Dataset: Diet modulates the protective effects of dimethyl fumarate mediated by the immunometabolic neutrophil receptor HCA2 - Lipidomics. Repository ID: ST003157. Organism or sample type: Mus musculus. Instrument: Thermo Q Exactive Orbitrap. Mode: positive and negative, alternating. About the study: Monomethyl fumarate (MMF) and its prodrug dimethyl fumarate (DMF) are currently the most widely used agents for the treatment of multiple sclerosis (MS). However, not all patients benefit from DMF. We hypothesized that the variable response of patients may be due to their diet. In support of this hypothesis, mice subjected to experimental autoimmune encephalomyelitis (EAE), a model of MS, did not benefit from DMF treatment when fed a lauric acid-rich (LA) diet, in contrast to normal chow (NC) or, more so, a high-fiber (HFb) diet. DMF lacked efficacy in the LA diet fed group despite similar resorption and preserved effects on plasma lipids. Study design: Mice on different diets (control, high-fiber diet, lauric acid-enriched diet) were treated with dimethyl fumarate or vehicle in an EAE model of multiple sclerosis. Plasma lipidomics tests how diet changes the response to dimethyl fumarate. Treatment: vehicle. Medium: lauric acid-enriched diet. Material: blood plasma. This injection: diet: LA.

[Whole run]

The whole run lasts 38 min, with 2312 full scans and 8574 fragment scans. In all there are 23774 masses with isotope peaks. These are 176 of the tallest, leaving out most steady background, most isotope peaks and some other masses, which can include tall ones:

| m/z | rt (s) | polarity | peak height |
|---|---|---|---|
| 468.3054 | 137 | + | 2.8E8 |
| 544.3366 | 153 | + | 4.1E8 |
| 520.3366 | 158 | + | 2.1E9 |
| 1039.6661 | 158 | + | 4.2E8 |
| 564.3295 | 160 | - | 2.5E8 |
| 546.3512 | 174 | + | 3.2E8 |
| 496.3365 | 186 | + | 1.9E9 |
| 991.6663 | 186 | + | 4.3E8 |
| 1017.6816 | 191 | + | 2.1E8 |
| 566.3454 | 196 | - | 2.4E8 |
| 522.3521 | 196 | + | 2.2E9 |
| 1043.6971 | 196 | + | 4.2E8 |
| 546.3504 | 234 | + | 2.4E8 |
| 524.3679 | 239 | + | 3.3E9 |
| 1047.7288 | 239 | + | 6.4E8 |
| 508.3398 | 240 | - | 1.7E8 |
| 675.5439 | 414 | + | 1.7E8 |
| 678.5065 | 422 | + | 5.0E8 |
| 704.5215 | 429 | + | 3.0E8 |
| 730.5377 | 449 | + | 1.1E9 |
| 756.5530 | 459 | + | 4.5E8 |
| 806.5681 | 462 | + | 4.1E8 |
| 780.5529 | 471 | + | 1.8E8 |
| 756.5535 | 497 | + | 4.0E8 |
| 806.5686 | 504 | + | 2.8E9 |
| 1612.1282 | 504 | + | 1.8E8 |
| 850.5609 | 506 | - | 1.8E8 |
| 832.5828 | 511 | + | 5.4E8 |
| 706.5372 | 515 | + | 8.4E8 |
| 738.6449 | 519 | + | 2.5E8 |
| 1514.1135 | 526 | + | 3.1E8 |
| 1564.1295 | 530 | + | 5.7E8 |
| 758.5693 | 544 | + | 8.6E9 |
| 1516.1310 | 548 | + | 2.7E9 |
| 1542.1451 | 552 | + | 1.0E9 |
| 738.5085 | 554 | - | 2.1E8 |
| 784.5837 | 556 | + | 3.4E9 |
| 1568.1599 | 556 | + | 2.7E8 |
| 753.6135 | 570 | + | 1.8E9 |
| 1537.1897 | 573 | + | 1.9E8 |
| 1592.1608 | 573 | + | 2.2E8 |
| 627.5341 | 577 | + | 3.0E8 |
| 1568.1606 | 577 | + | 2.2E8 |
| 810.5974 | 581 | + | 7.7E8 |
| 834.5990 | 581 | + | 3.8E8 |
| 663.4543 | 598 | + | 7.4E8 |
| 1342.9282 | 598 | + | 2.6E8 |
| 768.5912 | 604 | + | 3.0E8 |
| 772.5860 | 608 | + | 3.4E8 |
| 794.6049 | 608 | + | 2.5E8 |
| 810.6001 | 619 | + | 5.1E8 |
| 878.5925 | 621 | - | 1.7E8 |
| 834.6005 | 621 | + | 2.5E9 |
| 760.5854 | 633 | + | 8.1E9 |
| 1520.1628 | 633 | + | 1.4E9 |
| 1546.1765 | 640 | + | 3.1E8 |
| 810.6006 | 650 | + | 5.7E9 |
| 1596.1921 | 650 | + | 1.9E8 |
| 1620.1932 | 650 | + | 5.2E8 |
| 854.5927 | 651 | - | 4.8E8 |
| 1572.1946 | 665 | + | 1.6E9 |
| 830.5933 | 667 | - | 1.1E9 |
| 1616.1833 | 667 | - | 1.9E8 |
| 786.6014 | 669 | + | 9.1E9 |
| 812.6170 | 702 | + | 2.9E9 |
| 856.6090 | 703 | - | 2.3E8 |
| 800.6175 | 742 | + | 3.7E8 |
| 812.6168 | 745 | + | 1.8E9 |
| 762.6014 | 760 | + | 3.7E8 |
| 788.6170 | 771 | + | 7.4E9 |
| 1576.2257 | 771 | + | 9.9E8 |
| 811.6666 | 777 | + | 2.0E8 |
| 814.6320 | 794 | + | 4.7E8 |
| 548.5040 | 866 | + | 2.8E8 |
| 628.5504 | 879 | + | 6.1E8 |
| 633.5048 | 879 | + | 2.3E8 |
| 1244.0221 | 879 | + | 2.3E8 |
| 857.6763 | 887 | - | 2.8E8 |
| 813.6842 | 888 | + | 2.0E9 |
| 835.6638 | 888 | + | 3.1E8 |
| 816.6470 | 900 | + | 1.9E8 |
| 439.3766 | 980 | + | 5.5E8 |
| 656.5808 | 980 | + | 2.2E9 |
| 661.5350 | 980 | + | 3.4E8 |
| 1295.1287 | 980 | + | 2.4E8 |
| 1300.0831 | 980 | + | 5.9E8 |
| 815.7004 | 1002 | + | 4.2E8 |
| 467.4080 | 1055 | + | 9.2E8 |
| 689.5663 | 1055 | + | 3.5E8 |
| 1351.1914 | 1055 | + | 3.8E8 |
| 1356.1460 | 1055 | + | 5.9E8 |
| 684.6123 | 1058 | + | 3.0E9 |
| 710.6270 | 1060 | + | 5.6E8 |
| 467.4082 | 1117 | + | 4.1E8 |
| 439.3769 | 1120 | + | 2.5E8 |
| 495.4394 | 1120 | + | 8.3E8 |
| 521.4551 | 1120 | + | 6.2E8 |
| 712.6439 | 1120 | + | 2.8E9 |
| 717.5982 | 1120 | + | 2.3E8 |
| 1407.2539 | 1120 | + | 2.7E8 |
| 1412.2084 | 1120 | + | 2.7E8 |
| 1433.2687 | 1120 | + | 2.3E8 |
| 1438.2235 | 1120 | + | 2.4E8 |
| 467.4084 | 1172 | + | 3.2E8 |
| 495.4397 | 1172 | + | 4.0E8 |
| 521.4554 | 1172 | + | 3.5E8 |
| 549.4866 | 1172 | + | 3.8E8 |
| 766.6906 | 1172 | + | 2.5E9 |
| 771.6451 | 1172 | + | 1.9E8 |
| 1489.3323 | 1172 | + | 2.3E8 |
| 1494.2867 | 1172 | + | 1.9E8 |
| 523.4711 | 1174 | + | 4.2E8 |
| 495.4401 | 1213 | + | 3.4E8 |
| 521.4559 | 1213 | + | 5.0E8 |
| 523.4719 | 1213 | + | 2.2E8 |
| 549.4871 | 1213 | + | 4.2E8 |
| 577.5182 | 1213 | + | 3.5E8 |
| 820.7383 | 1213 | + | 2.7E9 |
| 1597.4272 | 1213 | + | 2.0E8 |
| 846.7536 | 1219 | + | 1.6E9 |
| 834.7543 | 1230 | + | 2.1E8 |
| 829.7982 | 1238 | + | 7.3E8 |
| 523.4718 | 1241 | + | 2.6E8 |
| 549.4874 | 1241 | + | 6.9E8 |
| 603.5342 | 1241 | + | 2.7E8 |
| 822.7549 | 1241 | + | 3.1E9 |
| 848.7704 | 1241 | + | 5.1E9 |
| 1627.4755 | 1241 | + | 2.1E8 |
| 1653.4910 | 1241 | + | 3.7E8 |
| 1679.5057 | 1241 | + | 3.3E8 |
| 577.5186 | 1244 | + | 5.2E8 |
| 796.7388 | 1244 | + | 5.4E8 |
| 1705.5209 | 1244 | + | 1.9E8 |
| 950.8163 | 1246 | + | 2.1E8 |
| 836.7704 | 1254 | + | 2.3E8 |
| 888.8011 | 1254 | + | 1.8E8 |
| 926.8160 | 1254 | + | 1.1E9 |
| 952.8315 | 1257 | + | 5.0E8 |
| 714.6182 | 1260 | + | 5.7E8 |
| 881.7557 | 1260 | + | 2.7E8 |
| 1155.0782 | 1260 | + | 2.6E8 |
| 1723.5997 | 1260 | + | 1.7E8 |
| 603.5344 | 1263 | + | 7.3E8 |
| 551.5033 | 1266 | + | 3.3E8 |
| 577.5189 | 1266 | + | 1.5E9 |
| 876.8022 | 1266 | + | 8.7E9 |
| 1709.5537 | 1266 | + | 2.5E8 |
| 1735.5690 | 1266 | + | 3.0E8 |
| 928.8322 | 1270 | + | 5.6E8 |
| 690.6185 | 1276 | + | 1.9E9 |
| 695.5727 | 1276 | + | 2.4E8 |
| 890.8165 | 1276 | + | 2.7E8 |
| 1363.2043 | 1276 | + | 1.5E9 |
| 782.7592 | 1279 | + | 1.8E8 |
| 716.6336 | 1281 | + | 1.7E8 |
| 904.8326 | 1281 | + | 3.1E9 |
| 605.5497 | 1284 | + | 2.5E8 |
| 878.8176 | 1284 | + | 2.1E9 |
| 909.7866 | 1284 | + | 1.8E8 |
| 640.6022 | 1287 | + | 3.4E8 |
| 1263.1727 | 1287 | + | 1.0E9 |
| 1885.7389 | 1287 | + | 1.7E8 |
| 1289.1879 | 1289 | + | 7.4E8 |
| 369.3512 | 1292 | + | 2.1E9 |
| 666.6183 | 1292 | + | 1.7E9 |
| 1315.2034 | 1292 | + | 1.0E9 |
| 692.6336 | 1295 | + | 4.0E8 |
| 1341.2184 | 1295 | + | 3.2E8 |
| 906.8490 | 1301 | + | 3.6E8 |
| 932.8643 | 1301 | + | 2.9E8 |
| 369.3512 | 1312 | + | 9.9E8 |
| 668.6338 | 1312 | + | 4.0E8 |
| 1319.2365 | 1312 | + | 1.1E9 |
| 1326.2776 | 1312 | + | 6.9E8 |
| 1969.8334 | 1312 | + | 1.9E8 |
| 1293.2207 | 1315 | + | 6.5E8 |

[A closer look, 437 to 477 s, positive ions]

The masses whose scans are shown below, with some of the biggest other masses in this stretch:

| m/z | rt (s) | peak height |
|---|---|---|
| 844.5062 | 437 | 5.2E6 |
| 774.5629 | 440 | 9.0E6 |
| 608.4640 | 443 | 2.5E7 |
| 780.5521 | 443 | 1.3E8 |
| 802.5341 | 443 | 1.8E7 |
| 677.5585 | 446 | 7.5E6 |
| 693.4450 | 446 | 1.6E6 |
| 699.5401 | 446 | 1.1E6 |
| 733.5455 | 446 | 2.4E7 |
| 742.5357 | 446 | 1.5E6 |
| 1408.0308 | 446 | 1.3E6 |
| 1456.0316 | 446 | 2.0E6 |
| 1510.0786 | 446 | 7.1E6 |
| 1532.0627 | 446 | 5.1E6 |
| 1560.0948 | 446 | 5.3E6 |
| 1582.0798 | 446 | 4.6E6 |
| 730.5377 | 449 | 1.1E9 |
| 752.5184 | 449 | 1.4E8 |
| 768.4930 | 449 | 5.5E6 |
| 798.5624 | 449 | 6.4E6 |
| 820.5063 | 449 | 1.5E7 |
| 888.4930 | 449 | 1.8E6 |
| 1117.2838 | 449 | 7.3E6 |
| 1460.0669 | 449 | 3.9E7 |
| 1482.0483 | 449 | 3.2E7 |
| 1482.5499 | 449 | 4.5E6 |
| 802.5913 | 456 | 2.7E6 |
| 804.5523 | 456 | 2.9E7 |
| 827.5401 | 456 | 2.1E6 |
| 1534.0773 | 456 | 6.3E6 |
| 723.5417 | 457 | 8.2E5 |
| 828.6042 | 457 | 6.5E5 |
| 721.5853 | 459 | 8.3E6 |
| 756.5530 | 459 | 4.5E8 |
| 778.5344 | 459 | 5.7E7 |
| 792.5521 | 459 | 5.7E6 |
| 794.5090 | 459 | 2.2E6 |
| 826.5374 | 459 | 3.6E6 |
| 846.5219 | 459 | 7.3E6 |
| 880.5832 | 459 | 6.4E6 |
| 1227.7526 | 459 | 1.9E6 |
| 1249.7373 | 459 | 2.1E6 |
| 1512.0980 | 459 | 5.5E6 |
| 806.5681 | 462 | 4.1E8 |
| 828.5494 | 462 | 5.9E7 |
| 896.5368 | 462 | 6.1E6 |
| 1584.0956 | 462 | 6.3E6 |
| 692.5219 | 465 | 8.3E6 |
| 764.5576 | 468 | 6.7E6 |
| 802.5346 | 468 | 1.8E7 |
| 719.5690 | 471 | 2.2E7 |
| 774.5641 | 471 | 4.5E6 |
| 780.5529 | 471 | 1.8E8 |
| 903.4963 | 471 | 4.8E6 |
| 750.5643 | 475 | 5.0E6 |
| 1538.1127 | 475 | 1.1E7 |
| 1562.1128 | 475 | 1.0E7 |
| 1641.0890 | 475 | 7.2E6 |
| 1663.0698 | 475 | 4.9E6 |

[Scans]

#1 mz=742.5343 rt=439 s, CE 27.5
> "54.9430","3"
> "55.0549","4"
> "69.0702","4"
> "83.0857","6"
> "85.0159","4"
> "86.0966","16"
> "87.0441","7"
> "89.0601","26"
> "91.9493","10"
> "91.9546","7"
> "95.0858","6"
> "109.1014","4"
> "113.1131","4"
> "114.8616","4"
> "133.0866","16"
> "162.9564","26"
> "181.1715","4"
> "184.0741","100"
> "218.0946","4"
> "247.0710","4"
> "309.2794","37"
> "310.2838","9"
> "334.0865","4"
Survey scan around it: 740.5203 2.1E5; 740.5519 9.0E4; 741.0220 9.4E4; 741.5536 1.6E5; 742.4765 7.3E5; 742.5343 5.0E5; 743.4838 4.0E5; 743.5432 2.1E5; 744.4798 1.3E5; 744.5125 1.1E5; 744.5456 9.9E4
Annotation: Ion C41H77NO8P+, likely [M+H]+ of C41H76NO8P; structure open. A better scan would help confirm this. The spectrum may be mixed.
Peak assignments:
55.0549 C4H7+
83.0857 C6H11+
86.0966 C5H12N+
87.0441 C4H7O2+
95.0858 C7H11+
109.1014 C8H13+
184.0741 C5H15NO4P+
309.2794 C20H37O2+

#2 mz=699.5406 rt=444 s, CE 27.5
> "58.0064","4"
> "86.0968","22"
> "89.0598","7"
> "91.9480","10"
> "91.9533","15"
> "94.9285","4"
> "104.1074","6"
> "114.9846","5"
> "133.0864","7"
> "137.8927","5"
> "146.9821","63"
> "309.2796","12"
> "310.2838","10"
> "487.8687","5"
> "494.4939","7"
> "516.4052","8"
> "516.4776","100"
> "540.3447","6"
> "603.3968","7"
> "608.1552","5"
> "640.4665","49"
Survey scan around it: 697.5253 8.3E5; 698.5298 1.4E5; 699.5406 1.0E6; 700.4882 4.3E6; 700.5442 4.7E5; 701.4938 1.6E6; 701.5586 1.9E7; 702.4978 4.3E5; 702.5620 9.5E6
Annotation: [M+Na]+ of SM 32:0;O2, C37H77N2O6P.
Peak assignments:
86.0968 C5H12N+
104.1074 C5H14NO+
146.9821 C2H5NaO4P+
494.4939 C32H64NO2+
640.4665 C34H68NNaO6P+ loss of C3H9N

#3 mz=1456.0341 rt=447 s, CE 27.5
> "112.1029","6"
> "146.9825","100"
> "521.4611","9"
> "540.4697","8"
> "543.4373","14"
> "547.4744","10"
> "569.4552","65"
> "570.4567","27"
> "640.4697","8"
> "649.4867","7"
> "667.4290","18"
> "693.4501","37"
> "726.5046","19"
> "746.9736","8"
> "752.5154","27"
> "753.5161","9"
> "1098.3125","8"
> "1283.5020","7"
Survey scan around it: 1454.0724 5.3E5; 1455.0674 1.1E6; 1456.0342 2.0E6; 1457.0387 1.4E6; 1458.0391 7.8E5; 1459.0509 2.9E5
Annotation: Ion formula probably C80H149N2O16P2+. This ion alone may not settle the call. Some main peaks are unassigned, so the spectrum may be mixed.

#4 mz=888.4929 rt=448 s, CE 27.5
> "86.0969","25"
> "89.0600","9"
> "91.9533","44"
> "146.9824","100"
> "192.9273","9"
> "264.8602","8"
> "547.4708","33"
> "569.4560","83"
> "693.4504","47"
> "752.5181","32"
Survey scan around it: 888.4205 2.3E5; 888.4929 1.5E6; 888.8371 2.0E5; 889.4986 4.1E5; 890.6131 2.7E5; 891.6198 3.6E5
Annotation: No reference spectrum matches. No confident formula. By mass alone: 89.0600 C4H9O2+, 86.0969 C5H12N+. Possible markers: 86.0969 (leucine or isoleucine immonium).

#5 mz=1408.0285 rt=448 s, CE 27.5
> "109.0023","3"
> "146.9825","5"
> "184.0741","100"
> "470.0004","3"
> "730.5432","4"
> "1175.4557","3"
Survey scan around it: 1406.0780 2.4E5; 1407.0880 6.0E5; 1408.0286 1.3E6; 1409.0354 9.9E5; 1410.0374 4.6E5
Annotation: Likely the lipid PC 30:1 (C38H74NO8P, [2M+H]+). This ion alone may not settle the call.
Peak assignments:
184.0741 C5H15NO4P+

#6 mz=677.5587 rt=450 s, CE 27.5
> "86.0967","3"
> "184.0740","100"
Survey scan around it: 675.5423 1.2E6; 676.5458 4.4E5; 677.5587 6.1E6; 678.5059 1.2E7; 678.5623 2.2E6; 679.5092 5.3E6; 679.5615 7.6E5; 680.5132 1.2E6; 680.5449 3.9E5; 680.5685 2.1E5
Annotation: Elutes with scan 2, and together they fit one molecule, C37H77N2O6P, as [M+Na]+ there and [M+H]+ here. Lipid: SM 32:0;O2 (C37H77N2O6P, [M+H]+).
Peak assignments:
184.0740 C5H15NO4P+

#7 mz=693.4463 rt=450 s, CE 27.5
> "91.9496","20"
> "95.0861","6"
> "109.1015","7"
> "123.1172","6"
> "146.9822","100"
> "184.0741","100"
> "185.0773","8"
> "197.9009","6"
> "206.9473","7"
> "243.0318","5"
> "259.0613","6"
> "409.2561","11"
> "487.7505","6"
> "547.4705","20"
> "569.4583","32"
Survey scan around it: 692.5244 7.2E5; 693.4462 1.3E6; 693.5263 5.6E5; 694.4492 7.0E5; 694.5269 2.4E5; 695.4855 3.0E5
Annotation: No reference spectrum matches. No confident formula. By mass alone: 123.1172 C9H15+, 109.1015 C8H13+, 95.0861 C7H11+.

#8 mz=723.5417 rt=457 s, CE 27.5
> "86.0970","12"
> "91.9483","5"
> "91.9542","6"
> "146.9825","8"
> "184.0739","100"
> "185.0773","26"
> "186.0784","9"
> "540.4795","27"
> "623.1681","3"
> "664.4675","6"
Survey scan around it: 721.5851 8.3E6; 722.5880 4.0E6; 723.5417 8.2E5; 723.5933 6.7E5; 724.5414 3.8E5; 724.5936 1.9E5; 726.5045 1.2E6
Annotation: Ion formula probably C39H77N2NaO6P+.
Peak assignments:
86.0970 C5H12N+
146.9825 C2H5NaO4P+
664.4675 C36H68NNaO6P+ loss of C3H9N

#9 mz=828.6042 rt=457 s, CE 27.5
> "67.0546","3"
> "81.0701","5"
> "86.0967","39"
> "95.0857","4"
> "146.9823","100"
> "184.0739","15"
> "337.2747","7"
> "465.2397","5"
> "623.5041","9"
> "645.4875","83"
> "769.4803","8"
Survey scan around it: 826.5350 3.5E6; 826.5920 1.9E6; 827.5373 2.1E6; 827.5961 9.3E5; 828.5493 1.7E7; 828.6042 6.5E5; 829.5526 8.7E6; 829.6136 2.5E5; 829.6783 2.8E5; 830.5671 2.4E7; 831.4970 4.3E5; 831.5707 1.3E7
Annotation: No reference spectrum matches. No confident formula. By mass alone: 86.0967 C5H12N+, 81.0701 C6H9+. The spectrum may be mixed.

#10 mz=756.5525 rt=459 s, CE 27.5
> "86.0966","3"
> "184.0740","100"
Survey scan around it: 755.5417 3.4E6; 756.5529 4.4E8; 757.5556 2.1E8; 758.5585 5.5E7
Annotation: Ion C42H79NO8P+, likely [M+H]+ of C42H78NO8P; structure open.
Peak assignments:
184.0740 C5H15NO4P+

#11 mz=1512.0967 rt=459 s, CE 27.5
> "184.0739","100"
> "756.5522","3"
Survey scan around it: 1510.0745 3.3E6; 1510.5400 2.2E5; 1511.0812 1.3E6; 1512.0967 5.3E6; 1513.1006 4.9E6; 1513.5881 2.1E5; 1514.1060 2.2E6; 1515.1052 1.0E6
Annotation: Elutes with scan 10, and the two masses fit one molecule, C42H78NO8P, as [M+H]+ there and [2M+H]+ here. Tentatively PE-NMe(16:0/20:3(8Z,11Z,14Z)), CCCCCC=CCC=CCC=CCCCCCCC(=O)OC(COC(=O)CCCCCCCCCCCCCCC)COP(=O)(O)OCCNC or a related isomer (C42H78NO8P, [2M+H]+). This ion alone may not settle the call.
Peak assignments:
184.0739 C5H15NO4P+

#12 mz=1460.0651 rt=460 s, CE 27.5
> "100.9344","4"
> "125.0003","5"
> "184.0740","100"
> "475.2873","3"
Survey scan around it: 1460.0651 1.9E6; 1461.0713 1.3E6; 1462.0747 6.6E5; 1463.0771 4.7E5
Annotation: [2M+H]+ of PC 32:2, C40H76NO8P. This ion alone may not settle the call.
Peak assignments:
125.0003 C2H6O4P+
184.0740 C5H15NO4P+

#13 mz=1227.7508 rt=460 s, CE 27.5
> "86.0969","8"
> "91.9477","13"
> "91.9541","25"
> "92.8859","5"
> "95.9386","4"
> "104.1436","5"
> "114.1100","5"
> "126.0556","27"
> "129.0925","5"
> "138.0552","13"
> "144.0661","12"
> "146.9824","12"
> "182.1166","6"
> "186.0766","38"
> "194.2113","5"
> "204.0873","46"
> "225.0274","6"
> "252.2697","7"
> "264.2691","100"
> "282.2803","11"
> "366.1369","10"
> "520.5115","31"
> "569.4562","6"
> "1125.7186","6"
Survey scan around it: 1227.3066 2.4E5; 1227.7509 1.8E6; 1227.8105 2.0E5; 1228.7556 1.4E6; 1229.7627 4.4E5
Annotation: Ion C60H111N2O23+, likely [M+H]+ of C60H110N2O23; structure open.
Peak assignments:
86.0969 C5H12N+
126.0556 C6H8NO2+
129.0925 C7H13O2+
138.0552 C7H8NO2+
144.0661 C6H10NO3+
186.0766 C8H12NO4+
204.0873 C8H14NO5+
252.2697 C17H34N+
264.2691 C18H34N+
282.2803 C18H36NO+
366.1369 C21H20NO5+
Ranked candidates for C60H110N2O23 [M+H]+:
Gb4Cer d18:1/16:0, CCCCCCCCCCCCCC=CC(O)C(COC1OC(CO)C(OC2OC(CO)C(OC3OC(CO)C(O)C(OC4OC(CO)C(O)C(O)C4NC(C)=O)C3O)C(O)C2O)C(O)C1O)NC(=O)CCCCCCCCCCCCCCC, p=0.22
iGb4Cer d18:1/16:0, CCCCCCCCCCCCCC=CC(O)C(COC1OC(CO)C(OC2OC(CO)C(O)C(OC3OC(CO)C(O)C(OC4OC(CO)C(O)C(O)C4NC(C)=O)C3O)C2O)C(O)C1O)NC(=O)CCCCCCCCCCCCCCC, p=0.04
CCCCCCCCCCCCCC=CC(O)C(COC1OC(CO)C(OC2OC(CO)C(OC3OC(CO)C(O)C(O)C3NC(C)=O)C(OC3OC(CO)C(O)C(O)C3O)C2O)C(O)C1O)NC(=O)CCCCCCCCCCCCCCC, p=0.04
CCCCCCCCCCCCCC=CC(O)C(COC1OC(CO)C(OC2OC(COC3OC(CO)C(O)C(O)C3NC(C)=O)C(O)C(OC3OC(CO)C(O)C(O)C3O)C2O)C(O)C1O)NC(=O)CCCCCCCCCCCCCCC, p=0.04
other, p=0.66

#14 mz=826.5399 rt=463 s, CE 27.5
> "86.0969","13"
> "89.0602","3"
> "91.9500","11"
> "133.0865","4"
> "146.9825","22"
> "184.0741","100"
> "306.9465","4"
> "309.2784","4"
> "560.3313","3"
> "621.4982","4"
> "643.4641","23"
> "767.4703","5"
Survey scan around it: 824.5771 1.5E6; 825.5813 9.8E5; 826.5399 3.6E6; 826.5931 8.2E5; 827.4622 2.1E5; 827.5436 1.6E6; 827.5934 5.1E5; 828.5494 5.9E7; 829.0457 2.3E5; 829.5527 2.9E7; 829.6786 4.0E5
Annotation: Ion formula probably C46H78NNaO8P+.
Peak assignments:
86.0969 C5H12N+
146.9825 C2H5NaO4P+
767.4703 C43H69NaO8P+ loss of C3H9N

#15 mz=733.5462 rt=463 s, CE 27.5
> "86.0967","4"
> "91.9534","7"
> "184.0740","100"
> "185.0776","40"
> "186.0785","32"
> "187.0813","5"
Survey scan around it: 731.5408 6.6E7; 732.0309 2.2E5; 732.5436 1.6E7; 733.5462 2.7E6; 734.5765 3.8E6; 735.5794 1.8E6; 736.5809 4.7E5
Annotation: Ion formula probably C39H78N2O8P+. This ion alone may not settle the call.
Peak assignments:
184.0740 C5H15NO4P+

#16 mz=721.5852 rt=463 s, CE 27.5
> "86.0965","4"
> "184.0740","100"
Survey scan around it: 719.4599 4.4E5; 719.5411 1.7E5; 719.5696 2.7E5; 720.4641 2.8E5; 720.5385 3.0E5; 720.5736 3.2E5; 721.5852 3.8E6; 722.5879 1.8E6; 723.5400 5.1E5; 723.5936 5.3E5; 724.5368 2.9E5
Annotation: Likely the lipid SM 34:0;O3 (C39H81N2O7P, [M+H]+). A better scan would help confirm this.
Peak assignments:
86.0965 C5H12N+
184.0740 C5H15NO4P+

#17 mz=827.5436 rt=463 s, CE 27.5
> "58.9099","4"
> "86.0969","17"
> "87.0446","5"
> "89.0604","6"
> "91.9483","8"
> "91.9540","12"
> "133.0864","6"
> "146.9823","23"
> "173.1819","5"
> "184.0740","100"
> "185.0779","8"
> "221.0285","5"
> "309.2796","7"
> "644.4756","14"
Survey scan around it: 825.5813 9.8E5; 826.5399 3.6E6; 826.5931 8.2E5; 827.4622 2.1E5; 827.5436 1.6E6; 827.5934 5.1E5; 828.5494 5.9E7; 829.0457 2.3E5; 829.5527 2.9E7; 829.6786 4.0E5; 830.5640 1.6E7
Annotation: Ion formula probably C46H78NNaO8P+. The selected precursor is its M+1 isotope peak.

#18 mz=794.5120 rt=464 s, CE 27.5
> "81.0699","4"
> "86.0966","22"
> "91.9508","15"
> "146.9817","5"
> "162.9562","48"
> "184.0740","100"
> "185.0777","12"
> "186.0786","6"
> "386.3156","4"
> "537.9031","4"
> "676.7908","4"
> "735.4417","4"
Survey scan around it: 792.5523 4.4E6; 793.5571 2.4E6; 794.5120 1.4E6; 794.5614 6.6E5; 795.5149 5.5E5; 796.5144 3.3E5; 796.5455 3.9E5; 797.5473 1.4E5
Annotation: Comes out with scan 11, and the two masses fit one molecule, C42H78NO8P, as [2M+H]+ there and [M+K]+ here. Tentatively PE-NMe(16:0/20:3(8Z,11Z,14Z)), CCCCCC=CCC=CCC=CCCCCCCC(=O)OC(COC(=O)CCCCCCCCCCCCCCC)COP(=O)(O)OCCNC or a related isomer (C42H78NO8P, [M+K]+). This ion alone may not settle the call.
Peak assignments:
86.0966 C5H12N+
162.9562 C2H5KO4P+

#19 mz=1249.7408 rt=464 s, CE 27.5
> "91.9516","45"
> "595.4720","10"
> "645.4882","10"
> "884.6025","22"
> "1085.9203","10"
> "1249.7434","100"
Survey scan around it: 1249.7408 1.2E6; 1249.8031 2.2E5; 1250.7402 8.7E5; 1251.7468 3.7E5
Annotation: Appears at about the same time as scan 13, and the two masses fit one molecule, C60H110N2O23, as [M+H]+ there and [M+Na]+ here. That would make the ion C60H110N2NaO23+.

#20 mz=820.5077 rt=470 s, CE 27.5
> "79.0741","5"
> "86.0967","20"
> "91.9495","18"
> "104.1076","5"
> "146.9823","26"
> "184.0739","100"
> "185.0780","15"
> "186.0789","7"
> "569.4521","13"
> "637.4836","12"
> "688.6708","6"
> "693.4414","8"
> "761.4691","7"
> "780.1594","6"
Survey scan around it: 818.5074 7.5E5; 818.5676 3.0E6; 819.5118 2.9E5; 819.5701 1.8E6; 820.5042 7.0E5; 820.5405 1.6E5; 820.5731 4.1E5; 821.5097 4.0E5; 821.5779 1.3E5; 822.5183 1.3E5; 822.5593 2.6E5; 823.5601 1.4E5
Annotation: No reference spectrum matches. No confident formula. By mass alone: 104.1076 C5H14NO+, 86.0967 C5H12N+.

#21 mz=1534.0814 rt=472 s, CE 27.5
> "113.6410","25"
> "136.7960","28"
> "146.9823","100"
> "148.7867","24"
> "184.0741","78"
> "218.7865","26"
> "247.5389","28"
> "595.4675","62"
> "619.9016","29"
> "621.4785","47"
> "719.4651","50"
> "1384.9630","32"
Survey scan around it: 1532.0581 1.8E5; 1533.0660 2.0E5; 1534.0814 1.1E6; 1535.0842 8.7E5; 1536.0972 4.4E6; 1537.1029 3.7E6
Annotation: This mass peaks at the same time as that of scan 11, and together they fit one molecule, C42H78NO8P, as [2M+H]+ there and [2M+Na]+ here. That would make the ion C84H156N2NaO16P2+.

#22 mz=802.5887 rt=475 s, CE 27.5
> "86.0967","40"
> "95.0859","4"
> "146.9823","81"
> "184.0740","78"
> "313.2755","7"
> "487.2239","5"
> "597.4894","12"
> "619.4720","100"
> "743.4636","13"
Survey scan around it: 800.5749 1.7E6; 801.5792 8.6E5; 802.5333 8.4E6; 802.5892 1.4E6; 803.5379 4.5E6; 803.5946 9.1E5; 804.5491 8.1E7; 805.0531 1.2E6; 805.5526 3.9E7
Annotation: Tentatively the lipid PC 36:3;O (C44H82NO9P, [M+H]+). The selected precursor is its M+2 isotope peak. The spectrum may be mixed.

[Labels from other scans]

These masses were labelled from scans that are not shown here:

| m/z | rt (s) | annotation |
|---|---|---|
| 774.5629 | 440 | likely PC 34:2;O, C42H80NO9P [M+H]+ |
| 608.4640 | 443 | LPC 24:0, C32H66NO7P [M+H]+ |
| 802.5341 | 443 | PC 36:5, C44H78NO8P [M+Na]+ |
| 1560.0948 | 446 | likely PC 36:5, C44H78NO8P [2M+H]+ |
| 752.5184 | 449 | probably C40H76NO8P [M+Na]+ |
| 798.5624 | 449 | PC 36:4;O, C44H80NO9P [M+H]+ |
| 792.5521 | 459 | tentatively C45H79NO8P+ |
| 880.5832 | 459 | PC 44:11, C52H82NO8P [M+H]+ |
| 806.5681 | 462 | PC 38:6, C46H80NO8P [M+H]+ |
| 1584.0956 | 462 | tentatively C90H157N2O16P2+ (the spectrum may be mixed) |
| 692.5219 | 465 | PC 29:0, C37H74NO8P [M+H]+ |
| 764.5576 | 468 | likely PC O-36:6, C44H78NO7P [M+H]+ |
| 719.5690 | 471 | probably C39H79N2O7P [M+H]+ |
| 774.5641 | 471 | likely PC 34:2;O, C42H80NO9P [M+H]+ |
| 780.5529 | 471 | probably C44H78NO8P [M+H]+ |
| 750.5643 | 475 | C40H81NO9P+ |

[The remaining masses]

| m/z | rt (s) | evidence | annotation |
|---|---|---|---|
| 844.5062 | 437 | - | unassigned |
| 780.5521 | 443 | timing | probably [M+H]+ of the molecule that gives 802.5341 (PC 36:5) |
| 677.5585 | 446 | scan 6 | SM 32:0;O2, C37H77N2O6P [M+H]+ |
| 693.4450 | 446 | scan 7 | unassigned |
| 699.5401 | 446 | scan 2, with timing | probably [M+Na]+ of the molecule that gives 677.5585 (SM 32:0;O2) |
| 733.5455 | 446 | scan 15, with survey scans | probably an isotope peak of 730.5377, and not the ion that its scan alone suggests |
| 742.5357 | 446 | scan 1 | probably C41H76NO8P [M+H]+ (the spectrum may be mixed) |
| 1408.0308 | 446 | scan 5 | likely PC 30:1, C38H74NO8P [2M+H]+ |
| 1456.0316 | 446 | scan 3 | tentatively C80H149N2O16P2+ (the spectrum may be mixed) |
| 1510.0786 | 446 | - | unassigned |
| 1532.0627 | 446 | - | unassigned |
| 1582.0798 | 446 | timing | probably [2M+Na]+ of the molecule that gives 1560.0948 (likely PC 36:5) |
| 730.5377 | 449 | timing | probably [M+H]+ of the molecule that gives 1460.0669 (likely PC 32:2) |
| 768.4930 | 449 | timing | probably [M+K]+ of the molecule that gives 1460.0669 (likely PC 32:2) |
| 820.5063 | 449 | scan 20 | unassigned |
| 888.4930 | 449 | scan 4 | unassigned |
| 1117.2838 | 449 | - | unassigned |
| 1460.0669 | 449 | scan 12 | likely PC 32:2, C40H76NO8P [2M+H]+ |
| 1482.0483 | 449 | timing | probably [2M+Na]+ of the molecule that gives 1460.0669 (likely PC 32:2) |
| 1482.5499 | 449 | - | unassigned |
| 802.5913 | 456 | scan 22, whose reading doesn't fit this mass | unassigned |
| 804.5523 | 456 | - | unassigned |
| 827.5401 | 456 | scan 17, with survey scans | probably an isotope peak of 826.5374 |
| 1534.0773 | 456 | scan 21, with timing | probably [2M+Na]+ of the molecule that gives 794.5090 (tentatively PE-NMe(16:0/20:3(8Z,11Z,14Z)) or an isomer) |
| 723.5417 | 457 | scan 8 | tentatively C39H77N2NaO6P+ |
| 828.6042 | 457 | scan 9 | unassigned |
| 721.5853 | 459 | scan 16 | likely SM 34:0;O3, C39H81N2O7P [M+H]+ |
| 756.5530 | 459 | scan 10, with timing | probably [M+H]+ of the molecule that gives 794.5090 (tentatively PE-NMe(16:0/20:3(8Z,11Z,14Z)) or an isomer) |
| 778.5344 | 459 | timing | probably [M+Na]+ of the molecule that gives 794.5090 (tentatively PE-NMe(16:0/20:3(8Z,11Z,14Z)) or an isomer) |
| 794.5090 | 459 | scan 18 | tentatively PE-NMe(16:0/20:3(8Z,11Z,14Z)) or an isomer, C42H78NO8P [M+K]+ |
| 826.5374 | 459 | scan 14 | tentatively C46H78NNaO8P+ |
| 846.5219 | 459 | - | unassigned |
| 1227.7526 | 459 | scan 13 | probably C60H110N2O23 [M+H]+ |
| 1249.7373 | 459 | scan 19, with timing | probably [M+Na]+ of the molecule that gives 1227.7526 (C60H110N2O23) |
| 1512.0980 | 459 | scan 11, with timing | probably [2M+H]+ of the molecule that gives 794.5090 (tentatively PE-NMe(16:0/20:3(8Z,11Z,14Z)) or an isomer) |
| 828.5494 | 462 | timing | probably [M+Na]+ of the molecule that gives 806.5681 (PC 38:6) |
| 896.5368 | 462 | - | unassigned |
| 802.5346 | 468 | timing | probably [M+Na]+ of the molecule that gives 780.5529 (C44H78NO8P) |
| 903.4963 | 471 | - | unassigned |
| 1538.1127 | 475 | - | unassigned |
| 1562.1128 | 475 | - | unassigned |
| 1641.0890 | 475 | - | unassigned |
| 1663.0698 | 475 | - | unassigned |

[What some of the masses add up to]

- At 443 s, 2 masses probably come from one molecule, PC 36:5 (C44H78NO8P): 802.5341 [M+Na]+ and 780.5521 [M+H]+.
- At 446 s, 2 masses probably come from one molecule, SM 32:0;O2 (C37H77N2O6P): 677.5585 [M+H]+ and 699.5401 [M+Na]+.
- At 446 s, 2 masses probably come from one molecule, likely PC 36:5 (C44H78NO8P): 1560.0948 [2M+H]+ and 1582.0798 [2M+Na]+.
- At 449 s, 4 masses probably come from one molecule, likely PC 32:2 (C40H76NO8P): 1460.0669 [2M+H]+, 730.5377 [M+H]+, 768.4930 [M+K]+ and 1482.0483 [2M+Na]+.
- At 459 s, 5 masses probably come from one molecule, tentatively PE-NMe(16:0/20:3(8Z,11Z,14Z)) or an isomer (C42H78NO8P): 794.5090 [M+K]+, 756.5530 [M+H]+, 778.5344 [M+Na]+, 1512.0980 [2M+H]+ and 1534.0773 [2M+Na]+.
- At 459 s, 2 masses probably come from one molecule, C60H110N2O23: 1227.7526 [M+H]+ and 1249.7373 [M+Na]+.
- At 462 s, 2 masses probably come from one molecule, PC 38:6 (C46H80NO8P): 806.5681 [M+H]+ and 828.5494 [M+Na]+.
- At 471 s, 2 masses probably come from one molecule, C44H78NO8P: 780.5529 [M+H]+ and 802.5346 [M+Na]+.